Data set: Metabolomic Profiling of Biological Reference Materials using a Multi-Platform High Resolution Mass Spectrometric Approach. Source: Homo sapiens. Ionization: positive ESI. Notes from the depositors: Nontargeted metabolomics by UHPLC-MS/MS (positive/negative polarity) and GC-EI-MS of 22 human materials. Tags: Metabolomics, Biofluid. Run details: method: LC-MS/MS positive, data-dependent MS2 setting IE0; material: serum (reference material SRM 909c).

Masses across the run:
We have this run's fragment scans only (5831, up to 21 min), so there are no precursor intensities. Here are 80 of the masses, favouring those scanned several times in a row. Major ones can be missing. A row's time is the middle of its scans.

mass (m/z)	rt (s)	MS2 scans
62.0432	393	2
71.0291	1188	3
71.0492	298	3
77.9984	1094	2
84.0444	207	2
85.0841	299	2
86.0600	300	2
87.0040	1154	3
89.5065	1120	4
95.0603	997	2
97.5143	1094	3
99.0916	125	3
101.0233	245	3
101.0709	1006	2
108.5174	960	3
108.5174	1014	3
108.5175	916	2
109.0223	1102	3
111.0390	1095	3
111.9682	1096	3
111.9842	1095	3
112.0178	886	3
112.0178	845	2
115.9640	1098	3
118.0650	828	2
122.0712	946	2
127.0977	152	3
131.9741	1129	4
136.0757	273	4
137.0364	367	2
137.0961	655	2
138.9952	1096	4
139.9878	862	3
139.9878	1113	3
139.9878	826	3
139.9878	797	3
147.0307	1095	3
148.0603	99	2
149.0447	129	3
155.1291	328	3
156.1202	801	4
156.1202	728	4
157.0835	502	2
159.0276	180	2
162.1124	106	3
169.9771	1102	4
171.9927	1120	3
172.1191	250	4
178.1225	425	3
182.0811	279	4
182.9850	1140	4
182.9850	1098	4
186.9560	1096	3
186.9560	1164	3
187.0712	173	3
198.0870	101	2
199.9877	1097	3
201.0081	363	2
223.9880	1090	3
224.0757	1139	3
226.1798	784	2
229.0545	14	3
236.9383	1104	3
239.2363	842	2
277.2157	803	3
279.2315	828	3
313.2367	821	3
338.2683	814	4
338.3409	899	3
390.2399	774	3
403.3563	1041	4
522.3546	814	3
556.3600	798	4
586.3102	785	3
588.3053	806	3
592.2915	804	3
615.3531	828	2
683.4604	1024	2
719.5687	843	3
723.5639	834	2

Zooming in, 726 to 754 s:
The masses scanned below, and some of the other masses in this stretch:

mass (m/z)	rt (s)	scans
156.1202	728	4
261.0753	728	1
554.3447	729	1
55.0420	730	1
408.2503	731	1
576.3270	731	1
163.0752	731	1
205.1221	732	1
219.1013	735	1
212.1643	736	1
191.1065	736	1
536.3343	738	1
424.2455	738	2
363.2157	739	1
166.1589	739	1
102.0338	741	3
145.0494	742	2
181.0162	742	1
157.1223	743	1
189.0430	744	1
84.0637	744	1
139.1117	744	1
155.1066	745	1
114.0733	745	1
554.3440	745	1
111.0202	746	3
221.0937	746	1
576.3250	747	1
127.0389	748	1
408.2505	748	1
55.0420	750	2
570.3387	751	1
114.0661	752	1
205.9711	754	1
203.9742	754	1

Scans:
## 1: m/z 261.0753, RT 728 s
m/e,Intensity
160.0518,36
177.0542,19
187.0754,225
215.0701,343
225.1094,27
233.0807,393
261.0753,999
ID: Ion formula C14H13O5+; adduct and structure open. Confidence 0.99.
Peaks:
177.0542 = C10H9O3+ loss of C4H4O2
187.0754 = C12H11O2+ loss of C2H2O3
215.0701 = C13H11O3+ loss of CH2O2
233.0807 = C13H13O4+ loss of CO
261.0753 = C14H13O5+ (precursor)

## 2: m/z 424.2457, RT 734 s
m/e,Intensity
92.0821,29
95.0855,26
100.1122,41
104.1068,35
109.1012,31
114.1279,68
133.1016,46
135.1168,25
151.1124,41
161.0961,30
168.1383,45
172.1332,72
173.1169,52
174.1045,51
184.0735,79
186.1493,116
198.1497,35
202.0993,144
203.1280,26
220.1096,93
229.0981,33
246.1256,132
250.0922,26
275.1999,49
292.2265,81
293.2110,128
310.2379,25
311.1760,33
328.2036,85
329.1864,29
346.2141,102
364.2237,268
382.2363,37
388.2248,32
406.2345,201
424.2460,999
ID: Tentative composition C19H39NO7P+. This scan alone may not settle the call. Confidence 0.73.
Peaks:
95.0855 = C7H11+
100.1122 = C6H14N+
104.1068 = C5H14NO+
109.1012 = C8H13+
114.1279 = C7H16N+
133.1016 = C10H13+
135.1168 = C10H15+
151.1124 = C10H15O+
161.0961 = C11H13O+
168.1383 = C10H18NO+
172.1332 = C9H18NO2+
173.1169 = C9H17O3+
184.0735 = C5H15NO4P+
186.1493 = C10H20NO2+
198.1497 = C11H20NO2+
203.1280 = C10H19O4+
220.1096 = C9H19NO3P+
229.0981 = C11H18O3P+
246.1256 = C11H21NO3P+
275.1999 = C18H27O2+
292.2265 = C18H30NO2+
293.2110 = C18H29O3+
310.2379 = C18H32NO3+
311.1760 = C17H28O3P+
328.2036 = C17H31NO3P+
329.1864 = C17H30O4P+
346.2141 = C17H33NO4P+ loss of C2H6O3
364.2237 = C17H35NO5P+ loss of C2H4O2
382.2363 = C17H37NO6P+ loss of C2H2O
388.2248 = C19H35NO5P+ loss of 2 H2O
406.2345 = C19H37NO6P+ loss of H2O
424.2460 = C19H39NO7P+ (precursor)

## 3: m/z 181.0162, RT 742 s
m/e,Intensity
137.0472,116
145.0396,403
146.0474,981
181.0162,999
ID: Tentative composition C8H6ClN2O+. Confidence 0.80.
Peaks:
145.0396 = C8H5N2O+ loss of HCl
146.0474 = C8H6N2O+•
181.0162 = C8H6ClN2O+ (precursor)
Chance of each structure for C8H5ClN2O [M+H]+:
8-chloro-8H-1,7-naphthyridin-4-one, O=C1C=CN=C2C1=CC=NC2Cl (7%)
6-chloro-6H-quinazolin-4-one, O=C1N=CN=C2C=CC(Cl)C=C12 (4%)
none of these (89%)

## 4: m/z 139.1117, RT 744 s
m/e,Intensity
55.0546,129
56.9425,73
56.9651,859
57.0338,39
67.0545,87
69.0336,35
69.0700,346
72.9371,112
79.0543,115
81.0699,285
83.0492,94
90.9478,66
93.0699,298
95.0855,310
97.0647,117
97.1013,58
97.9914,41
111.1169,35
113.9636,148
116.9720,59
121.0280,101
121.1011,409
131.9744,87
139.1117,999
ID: Ion formula C9H15O+; adduct and structure open. Confidence 1.00.
Peaks:
55.0546 = C4H7+ loss of C5H8O
57.0338 = C3H5O+ loss of C6H10
67.0545 = C5H7+ loss of C4H8O
69.0336 = C4H5O+ loss of C5H10
69.0700 = C5H9+ loss of C4H6O
79.0543 = C6H7+ loss of C3H8O
81.0699 = C6H9+ loss of C3H6O
83.0492 = C5H7O+ loss of C4H8
93.0699 = C7H9+ loss of C2H6O
95.0855 = C7H11+ loss of C2H4O
97.0647 = C6H9O+ loss of C3H6
97.1013 = C7H13+ loss of C2H2O
111.1169 = C8H15+ loss of CO
121.1011 = C9H13+ loss of H2O
139.1117 = C9H15O+ (precursor)
Chance of each structure:
Trans,cis-2,6-Nonadienal, CCC=CCCC=CC=O as [M+H]+ (10%)
4-Hydroxynonenal, CCCCCC(O)C=CC=O as [M+H-H2O]+ (5%)
2-prop-2-enylcyclohexan-1-one, C=CCC1CCCCC1=O as [M+H]+ (3%)
none of these (82%)

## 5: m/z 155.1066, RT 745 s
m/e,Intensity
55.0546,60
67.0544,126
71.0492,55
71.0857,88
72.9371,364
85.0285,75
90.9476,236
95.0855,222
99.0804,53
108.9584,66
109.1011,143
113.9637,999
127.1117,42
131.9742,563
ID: C9H15O2+; most likely C9H14O2 as [M+H]+. No structure assigned. Some main peaks are unassigned, so the spectrum may be mixed.

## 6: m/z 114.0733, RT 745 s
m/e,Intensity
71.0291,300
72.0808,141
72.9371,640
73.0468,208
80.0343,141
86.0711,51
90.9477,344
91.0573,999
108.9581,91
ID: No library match. No confident formula.

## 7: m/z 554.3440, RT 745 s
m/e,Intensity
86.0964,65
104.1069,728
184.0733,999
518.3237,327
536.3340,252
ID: A weak lead: PC 18:0;O, C26H52NO9P, [M+H]+. Confidence 0.90.
Peaks:
86.0964 = C5H12N+
104.1069 = C5H14NO+
184.0733 = C5H15NO4P+
518.3237 = C26H49NO7P+ loss of 2 H2O
536.3340 = C26H51NO8P+ loss of H2O

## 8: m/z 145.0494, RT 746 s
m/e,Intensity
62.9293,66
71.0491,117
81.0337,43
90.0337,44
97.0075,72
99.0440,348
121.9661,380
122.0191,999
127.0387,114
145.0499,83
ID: Ion formula C6H9O4+; adduct and structure open. May be an in-source fragment. Some main peaks are unassigned, so the spectrum may be mixed.

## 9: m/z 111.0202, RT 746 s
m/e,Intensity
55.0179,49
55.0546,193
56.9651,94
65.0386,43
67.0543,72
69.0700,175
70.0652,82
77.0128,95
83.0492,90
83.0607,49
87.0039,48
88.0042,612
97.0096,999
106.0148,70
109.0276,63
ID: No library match. No confident formula.

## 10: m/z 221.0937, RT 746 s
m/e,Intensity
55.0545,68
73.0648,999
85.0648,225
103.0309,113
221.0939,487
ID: Tentative composition C11H18KO2+. This ion alone may not settle the call. Confidence 0.73.
Peaks:
55.0545 = C4H7+
73.0648 = C4H9O+
85.0648 = C5H9O+
221.0939 = C11H18KO2+ (precursor)

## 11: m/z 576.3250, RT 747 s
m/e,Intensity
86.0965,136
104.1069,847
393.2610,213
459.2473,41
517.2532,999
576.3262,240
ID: Comes out with scan 7, and the two masses fit one molecule, C26H52NO9P, as [M+H]+ there and [M+Na]+ here. So this ion is probably C26H52NNaO9P+.
Peaks:
86.0965 = C5H12N+
104.1069 = C5H14NO+
393.2610 = C21H38NaO5+
459.2473 = C21H41NaO7P+
517.2532 = C23H43NaO9P+ loss of C3H9N
576.3262 = C26H52NNaO9P+ (precursor)
Chance of each structure for C26H52NO9P [M+Na]+:
CC(=O)OC(COCCCCCCCCCCCCCCCC(=O)O)COP(=O)([O-])OCC[N+](C)(C)C (6%)
none of these (94%)

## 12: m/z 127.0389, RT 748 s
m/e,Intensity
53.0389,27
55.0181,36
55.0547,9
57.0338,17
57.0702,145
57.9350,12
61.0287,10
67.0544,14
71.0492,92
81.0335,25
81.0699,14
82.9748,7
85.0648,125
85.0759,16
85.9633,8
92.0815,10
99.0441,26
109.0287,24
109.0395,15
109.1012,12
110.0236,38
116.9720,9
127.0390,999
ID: Ion formula C6H7O3+; adduct and structure open.

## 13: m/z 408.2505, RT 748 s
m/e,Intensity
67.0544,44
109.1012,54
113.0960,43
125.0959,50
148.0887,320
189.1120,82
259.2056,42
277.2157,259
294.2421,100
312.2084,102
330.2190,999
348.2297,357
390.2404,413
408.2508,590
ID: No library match. Ranked ion formulas (unconfirmed): C19H39NO6P+ 0.83; C24H35NNaO3+ 0.11. Top candidate: [M+H]+ of C19H38NO6P. Under C19H39NO6P+: assigned product ions: 390.2404 C19H37NO5P+, 348.2297 C17H35NO4P+, 330.2190 C17H33NO3P+, 294.2421 C18H32NO2+, 277.2157 C18H29O2+, 259.2056 C18H27O+, 125.0959 C8H13O+, 113.0960 C7H13O+, 109.1012 C8H13+, 67.0544 C5H7+. Losses from the precursor: H2O to 390.2404, C2H4O2 to 348.2297.

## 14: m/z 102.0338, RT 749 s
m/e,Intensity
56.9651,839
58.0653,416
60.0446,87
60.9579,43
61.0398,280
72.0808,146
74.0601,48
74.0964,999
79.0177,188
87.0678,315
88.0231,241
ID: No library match. No confident formula.

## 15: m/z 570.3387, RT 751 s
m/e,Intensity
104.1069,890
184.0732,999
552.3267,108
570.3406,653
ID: A weak lead: LPC 18:1;O3, C26H52NO10P, [M+H]+. Confidence 0.94.
Peaks:
104.1069 = C5H14NO+
184.0732 = C5H15NO4P+
570.3406 = C26H53NO10P+ (precursor)

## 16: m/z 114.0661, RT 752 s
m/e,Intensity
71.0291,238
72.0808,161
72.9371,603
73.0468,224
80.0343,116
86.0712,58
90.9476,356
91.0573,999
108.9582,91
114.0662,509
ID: Tentative composition C4H8N3O+. This spectrum alone may not be enough to confirm it. Some main peaks are unassigned, so the spectrum may be mixed.

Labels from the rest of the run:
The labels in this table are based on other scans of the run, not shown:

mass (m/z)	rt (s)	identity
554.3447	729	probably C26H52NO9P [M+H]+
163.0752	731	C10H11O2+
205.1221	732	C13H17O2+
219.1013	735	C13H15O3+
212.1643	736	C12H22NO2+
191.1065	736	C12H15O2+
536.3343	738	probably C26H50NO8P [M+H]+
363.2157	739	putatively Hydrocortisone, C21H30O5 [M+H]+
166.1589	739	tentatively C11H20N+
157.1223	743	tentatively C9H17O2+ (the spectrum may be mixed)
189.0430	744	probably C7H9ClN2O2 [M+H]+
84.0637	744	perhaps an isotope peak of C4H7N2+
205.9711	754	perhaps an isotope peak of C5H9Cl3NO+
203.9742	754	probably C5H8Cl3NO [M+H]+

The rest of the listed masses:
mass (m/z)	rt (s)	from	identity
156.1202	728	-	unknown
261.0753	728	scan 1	C14H13O5+
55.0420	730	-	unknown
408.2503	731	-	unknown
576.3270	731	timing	probably [M+Na]+ of the molecule that gives 554.3447 (C26H52NO9P)
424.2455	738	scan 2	tentatively C19H39NO7P+
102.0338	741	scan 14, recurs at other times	unknown (perhaps background, or a peak's tail)
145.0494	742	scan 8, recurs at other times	probably C6H9O4+ (the spectrum may be mixed) (perhaps background, or a peak's tail)
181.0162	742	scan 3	tentatively C8H6ClN2O+
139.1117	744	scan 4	C9H15O+
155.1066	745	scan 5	probably C9H14O2 [M+H]+ (the spectrum may be mixed)
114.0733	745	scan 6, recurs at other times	unknown (perhaps background, or a peak's tail)
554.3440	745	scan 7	tentatively PC 18:0;O, C26H52NO9P [M+H]+
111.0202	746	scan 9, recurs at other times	unknown (perhaps background, or a peak's tail)
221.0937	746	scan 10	tentatively C11H18KO2+
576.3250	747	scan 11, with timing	probably [M+Na]+ of the molecule that gives 554.3440 (tentatively PC 18:0;O)
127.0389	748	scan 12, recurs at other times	probably C6H7O3+ (perhaps background, or a peak's tail)
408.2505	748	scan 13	unknown
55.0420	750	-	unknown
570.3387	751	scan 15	tentatively LPC 18:1;O3, C26H52NO10P [M+H]+
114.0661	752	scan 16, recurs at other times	tentatively C4H8N3O+ (the spectrum may be mixed) (perhaps background, or a peak's tail)

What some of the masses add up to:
- At 729 s, 2 masses probably come from one molecule, C26H52NO9P: 554.3447 [M+H]+ and 576.3270 [M+Na]+.
- At 745 s, 2 masses probably come from one molecule, tentatively PC 18:0;O (C26H52NO9P): 554.3440 [M+H]+ and 576.3250 [M+Na]+.